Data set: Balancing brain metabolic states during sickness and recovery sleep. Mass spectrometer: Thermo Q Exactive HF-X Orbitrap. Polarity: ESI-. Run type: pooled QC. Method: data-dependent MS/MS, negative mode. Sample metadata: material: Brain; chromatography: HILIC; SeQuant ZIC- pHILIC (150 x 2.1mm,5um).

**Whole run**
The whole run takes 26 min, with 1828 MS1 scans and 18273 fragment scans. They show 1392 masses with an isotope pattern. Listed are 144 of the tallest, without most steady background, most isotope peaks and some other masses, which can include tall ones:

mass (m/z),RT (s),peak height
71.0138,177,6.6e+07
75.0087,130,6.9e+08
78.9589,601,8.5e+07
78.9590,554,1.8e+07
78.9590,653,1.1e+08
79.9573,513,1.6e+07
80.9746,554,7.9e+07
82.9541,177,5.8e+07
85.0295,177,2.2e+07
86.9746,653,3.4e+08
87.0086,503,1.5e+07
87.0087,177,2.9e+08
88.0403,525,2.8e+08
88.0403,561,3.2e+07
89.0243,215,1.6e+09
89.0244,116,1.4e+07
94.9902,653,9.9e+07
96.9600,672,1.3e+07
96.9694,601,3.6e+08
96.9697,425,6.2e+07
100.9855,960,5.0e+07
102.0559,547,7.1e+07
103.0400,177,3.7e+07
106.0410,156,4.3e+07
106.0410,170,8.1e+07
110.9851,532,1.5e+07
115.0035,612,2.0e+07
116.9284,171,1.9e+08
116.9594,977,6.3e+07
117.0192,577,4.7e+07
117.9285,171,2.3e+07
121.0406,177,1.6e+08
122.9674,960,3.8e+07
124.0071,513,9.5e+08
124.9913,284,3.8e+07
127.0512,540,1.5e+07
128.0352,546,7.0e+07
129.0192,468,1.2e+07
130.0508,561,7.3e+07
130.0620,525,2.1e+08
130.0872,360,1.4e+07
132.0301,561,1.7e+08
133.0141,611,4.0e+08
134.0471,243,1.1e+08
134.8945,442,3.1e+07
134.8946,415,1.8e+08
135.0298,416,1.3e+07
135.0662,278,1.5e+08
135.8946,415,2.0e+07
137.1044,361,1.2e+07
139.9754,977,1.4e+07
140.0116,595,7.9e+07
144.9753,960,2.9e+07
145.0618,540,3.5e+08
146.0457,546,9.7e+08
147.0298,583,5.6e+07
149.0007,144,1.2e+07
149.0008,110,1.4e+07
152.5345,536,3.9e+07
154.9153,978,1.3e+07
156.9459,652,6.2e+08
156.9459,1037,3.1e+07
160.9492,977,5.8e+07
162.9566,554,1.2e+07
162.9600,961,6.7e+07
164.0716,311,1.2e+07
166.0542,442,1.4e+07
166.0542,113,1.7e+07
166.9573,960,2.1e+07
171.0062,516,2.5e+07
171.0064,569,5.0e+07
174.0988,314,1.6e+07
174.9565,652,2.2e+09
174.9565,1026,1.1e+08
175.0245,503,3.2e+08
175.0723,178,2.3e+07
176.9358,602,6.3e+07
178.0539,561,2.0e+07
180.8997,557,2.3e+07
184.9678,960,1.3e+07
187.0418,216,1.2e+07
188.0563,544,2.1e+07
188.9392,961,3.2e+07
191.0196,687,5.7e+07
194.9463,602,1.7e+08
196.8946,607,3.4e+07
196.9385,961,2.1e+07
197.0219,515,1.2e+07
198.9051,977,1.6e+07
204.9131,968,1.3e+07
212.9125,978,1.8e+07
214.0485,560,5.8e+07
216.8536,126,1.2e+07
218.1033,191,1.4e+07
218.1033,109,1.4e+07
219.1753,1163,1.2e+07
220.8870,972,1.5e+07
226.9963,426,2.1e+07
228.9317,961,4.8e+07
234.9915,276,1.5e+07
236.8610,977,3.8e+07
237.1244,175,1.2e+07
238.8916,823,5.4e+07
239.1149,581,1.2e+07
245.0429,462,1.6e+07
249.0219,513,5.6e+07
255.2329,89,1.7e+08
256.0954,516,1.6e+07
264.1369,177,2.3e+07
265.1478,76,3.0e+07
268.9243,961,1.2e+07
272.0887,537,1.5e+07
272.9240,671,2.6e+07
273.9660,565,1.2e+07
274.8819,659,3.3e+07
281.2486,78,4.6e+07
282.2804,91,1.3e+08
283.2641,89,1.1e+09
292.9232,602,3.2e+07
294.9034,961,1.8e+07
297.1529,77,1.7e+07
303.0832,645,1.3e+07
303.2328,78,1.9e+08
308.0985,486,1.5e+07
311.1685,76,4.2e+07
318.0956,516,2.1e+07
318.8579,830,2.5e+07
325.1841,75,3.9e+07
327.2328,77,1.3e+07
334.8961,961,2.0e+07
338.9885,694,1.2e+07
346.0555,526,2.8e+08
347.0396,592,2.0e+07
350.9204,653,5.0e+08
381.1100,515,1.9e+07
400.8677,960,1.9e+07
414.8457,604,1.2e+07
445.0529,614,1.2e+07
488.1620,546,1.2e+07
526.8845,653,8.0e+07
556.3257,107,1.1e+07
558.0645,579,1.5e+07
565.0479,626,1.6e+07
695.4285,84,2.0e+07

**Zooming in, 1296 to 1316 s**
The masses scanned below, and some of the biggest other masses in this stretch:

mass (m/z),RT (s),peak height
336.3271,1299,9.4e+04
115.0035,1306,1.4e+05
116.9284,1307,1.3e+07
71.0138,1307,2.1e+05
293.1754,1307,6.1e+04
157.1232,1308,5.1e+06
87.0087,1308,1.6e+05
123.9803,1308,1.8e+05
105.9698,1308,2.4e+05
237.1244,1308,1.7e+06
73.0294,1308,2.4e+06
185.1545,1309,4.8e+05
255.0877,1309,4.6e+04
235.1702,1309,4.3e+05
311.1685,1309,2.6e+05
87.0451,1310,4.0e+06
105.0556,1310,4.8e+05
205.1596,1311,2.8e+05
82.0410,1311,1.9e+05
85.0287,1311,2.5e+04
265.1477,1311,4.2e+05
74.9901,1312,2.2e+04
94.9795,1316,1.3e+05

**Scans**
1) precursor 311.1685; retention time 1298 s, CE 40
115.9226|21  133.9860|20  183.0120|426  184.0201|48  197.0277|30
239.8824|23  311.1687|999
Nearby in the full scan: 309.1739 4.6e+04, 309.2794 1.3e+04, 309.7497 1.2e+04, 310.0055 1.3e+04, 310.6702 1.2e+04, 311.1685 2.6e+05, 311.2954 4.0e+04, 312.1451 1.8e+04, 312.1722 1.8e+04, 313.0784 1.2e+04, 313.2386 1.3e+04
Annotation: Ion formula C17H27O3S-; adduct and structure open. (p = 1.00). Likely class: Benzene and substituted derivatives.
Peaks: 183.0120: C8H7O3S- | 184.0201: C8H8O3S-• | 197.0277: C9H9O3S- | 311.1687: C17H27O3S- precursor

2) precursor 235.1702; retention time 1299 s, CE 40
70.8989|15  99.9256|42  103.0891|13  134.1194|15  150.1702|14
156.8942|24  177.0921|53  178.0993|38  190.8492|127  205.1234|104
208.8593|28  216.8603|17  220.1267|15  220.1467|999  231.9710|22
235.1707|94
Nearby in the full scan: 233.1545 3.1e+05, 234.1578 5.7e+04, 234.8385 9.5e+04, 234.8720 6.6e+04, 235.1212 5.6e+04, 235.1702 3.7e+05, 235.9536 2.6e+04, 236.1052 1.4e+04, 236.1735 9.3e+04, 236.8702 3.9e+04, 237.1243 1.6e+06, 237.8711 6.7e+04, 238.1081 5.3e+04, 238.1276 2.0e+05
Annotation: Candidate ion formulas, none certain: C15H23O2-, score 0.87. If right, neutral C15H24O2, [M-H]-. Assuming C15H23O2-: assigned ions: 205.1234 C13H17O2-, 177.0921 C11H13O2-.

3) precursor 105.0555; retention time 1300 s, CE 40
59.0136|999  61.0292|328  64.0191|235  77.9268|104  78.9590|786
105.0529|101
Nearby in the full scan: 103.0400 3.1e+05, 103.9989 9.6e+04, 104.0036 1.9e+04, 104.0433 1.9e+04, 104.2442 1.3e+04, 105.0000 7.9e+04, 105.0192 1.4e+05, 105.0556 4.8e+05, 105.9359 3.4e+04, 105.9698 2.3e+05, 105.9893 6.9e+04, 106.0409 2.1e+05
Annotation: Neutral losses: C2H6O to 59.0136.

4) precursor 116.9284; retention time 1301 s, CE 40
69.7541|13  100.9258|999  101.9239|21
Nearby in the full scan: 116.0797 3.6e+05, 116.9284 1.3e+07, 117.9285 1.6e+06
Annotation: Reads as inorganic or metal-containing ion. (p = 0.80)

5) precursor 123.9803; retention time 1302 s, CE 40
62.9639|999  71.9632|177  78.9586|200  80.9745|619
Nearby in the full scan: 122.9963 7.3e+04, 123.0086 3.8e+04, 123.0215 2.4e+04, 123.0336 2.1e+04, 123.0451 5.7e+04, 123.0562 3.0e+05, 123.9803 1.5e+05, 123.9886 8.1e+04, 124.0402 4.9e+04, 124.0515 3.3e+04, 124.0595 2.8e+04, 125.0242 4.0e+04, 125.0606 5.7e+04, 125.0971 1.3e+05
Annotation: Ion CH3NO4P-, likely [M-H]- of CH4NO4P; structure open. (p = 0.97). Likely class: Organic phosphonic acids and derivatives.
Peaks: 78.9586: O3P- | 80.9745: H2O3P-
Ranked candidates for CH4NO4P [M-H]-: 46% carbamoylphosphonic acid, NC(=O)P(=O)(O)O | 54% not listed

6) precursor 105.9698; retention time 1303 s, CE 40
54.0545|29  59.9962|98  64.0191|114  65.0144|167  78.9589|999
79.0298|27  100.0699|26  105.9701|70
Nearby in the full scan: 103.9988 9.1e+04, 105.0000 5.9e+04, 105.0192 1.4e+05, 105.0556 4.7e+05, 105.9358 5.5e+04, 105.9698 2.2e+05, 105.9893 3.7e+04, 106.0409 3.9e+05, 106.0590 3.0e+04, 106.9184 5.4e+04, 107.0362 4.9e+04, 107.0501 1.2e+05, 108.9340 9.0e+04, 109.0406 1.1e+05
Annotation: Ion formula CHNO3P-; adduct and structure open. Another ion of the same compound would help confirm this. (p = 0.97).
Peaks: 78.9589: O3P- | 105.9701: CHNO3P- precursor

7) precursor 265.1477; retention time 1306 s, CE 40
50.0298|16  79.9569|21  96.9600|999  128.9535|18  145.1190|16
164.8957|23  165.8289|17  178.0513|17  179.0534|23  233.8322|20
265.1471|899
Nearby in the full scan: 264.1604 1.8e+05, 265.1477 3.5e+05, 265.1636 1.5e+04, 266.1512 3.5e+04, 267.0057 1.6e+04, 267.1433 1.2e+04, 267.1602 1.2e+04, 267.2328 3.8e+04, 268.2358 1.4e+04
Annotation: Likely Dodecyl sulfate, CCCCCCCCCCCCOS(=O)(=O)O or a close isomer (C12H26O4S, [M-H]-). (p = 0.82). Likely class: Organic sulfuric acids and derivatives.
Peaks: 96.9600: HO4S- | 265.1471: C12H25O4S- precursor
Ranked candidates for C12H26O4S [M-H]-: 44% Dodecyl sulfate, CCCCCCCCCCCCOS(=O)(=O)O | 56% not listed

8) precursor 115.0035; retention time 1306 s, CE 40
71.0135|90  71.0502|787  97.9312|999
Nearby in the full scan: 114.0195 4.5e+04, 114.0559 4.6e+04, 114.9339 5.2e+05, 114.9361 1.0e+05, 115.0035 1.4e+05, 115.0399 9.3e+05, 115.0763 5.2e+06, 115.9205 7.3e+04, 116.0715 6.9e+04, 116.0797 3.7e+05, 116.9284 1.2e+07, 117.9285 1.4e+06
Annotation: Ion formula C4H3O4-; adduct and structure open. The spectrum may be mixed.

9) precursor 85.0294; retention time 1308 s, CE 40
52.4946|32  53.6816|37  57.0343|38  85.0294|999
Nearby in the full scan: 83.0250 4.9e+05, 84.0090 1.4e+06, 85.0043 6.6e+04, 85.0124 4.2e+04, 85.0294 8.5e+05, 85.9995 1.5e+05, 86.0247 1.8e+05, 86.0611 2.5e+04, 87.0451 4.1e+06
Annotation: Ion formula C4H5O2-; adduct and structure open. A better scan would help confirm this.

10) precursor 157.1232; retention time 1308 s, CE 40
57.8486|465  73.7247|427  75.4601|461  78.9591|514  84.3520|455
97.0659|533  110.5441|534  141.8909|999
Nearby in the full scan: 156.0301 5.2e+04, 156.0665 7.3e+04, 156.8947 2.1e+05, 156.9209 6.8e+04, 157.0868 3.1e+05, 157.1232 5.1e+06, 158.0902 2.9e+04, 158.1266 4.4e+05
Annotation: Ion C9H17O2-, likely [M-H]- of C9H18O2; structure open. Some main peaks are unassigned, so the spectrum may be mixed.

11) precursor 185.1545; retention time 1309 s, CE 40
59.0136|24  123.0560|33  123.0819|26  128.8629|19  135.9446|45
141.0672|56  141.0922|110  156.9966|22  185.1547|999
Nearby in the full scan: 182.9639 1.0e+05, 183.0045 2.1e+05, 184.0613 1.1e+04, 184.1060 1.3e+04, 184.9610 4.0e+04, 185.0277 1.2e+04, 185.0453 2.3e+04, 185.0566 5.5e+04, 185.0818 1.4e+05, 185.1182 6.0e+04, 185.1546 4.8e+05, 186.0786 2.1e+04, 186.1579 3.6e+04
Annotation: Ion C11H21O2-, likely [M-H]- of C11H22O2; structure open.

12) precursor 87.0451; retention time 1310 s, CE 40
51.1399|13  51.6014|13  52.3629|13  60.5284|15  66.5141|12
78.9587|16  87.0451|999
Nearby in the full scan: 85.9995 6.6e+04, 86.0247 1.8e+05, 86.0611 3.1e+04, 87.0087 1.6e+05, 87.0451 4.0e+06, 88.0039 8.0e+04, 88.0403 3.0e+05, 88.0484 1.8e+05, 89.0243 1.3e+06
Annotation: Ion formula C4H7O2-; adduct and structure open. Another ion of the same compound would help confirm this.

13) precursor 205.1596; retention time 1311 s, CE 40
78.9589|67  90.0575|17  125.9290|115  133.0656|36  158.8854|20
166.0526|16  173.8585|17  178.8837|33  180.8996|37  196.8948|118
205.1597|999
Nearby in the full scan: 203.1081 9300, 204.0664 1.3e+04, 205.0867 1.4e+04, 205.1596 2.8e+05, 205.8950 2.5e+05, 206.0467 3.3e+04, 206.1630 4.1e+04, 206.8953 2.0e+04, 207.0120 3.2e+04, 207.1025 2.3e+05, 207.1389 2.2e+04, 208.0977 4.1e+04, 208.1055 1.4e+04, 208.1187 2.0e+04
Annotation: Best ion formula, uncertain: C14H21O-. This spectrum alone may not be enough to confirm it.

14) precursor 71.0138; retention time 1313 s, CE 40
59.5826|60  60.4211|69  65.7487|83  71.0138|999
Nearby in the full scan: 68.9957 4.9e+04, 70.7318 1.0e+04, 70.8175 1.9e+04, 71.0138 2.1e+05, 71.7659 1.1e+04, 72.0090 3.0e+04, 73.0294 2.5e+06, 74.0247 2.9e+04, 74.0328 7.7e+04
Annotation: Best ion formula, uncertain: C3H3O2-. Another ion of the same compound would help confirm this.

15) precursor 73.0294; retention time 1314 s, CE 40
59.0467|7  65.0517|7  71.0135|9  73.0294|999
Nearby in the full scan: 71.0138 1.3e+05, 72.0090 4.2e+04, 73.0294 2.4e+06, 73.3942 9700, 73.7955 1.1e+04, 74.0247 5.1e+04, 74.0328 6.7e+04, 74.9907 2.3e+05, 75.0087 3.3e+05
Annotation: Ion C3H5O2-, likely [M-H]- of C3H6O2; structure open.

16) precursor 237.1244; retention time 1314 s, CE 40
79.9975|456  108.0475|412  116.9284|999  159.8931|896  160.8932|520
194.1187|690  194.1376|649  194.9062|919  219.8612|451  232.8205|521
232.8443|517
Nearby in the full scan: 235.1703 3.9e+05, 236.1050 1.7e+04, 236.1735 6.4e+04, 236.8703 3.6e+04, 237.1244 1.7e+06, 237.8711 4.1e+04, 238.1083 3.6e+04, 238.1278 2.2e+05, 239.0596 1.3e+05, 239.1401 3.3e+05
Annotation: Ion C12H17N2O3-, likely [M-H]- of C12H18N2O3; structure open. Some main peaks are unassigned, so the spectrum may be mixed.

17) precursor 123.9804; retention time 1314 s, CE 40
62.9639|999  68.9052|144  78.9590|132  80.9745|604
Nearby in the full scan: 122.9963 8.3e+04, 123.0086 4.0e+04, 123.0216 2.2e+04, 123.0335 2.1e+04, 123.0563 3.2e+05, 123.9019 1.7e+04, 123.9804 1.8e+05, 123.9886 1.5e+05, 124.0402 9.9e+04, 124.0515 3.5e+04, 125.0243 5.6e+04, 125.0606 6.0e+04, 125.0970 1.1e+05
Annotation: Ion CH3NO4P-, likely [M-H]- of CH4NO4P; structure open. (p = 0.97). Likely class: Organic phosphonic acids and derivatives.
Peaks: 78.9590: O3P- | 80.9745: H2O3P-
Ranked candidates for CH4NO4P [M-H]-: 46% carbamoylphosphonic acid, NC(=O)P(=O)(O)O | 54% not listed

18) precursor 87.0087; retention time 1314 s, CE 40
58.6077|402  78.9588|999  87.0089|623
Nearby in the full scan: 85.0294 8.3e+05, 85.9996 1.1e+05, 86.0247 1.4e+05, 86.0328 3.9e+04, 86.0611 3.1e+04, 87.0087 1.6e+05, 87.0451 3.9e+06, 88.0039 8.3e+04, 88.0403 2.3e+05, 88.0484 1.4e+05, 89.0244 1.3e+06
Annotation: Ion formula C3H3O3-; adduct and structure open. Another ion of the same compound would help confirm this. The spectrum may be mixed.

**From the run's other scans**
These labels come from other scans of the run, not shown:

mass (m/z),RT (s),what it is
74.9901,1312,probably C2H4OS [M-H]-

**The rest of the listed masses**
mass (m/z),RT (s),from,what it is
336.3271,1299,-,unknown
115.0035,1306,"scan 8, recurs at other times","probably C4H3O4- (the spectrum may be mixed) (perhaps background, or a peak's tail)"
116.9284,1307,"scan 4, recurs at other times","probably an inorganic or metal-containing ion (perhaps background, or a peak's tail)"
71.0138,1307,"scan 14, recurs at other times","tentatively C3H3O2- (perhaps background, or a peak's tail)"
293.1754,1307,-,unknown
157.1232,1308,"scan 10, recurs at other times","probably C9H18O2 [M-H]- (the spectrum may be mixed) (perhaps background, or a peak's tail)"
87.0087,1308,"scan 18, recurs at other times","probably C3H3O3- (the spectrum may be mixed) (perhaps background, or a peak's tail)"
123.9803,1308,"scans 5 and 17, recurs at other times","probably CH4NO4P [M-H]- (perhaps background, or a peak's tail)"
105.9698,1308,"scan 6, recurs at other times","probably CHNO3P- (perhaps background, or a peak's tail)"
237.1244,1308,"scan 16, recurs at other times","probably C12H18N2O3 [M-H]- (the spectrum may be mixed) (perhaps background, or a peak's tail)"
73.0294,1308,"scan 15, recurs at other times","probably C3H6O2 [M-H]- (perhaps background, or a peak's tail)"
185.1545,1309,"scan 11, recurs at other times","probably C11H22O2 [M-H]- (perhaps background, or a peak's tail)"
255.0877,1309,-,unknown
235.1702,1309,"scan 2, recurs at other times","unknown (perhaps background, or a peak's tail)"
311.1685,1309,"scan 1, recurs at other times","C17H27O3S- (perhaps background, or a peak's tail)"
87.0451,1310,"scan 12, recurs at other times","probably C4H7O2- (perhaps background, or a peak's tail)"
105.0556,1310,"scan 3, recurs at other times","unknown (perhaps background, or a peak's tail)"
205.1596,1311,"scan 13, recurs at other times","tentatively C14H21O- (perhaps background, or a peak's tail)"
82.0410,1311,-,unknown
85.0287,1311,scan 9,probably C4H5O2-
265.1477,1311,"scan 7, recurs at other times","likely Dodecyl sulfate or an isomer, C12H26O4S [M-H]-, usually a lab contaminant (perhaps background, or a peak's tail)"
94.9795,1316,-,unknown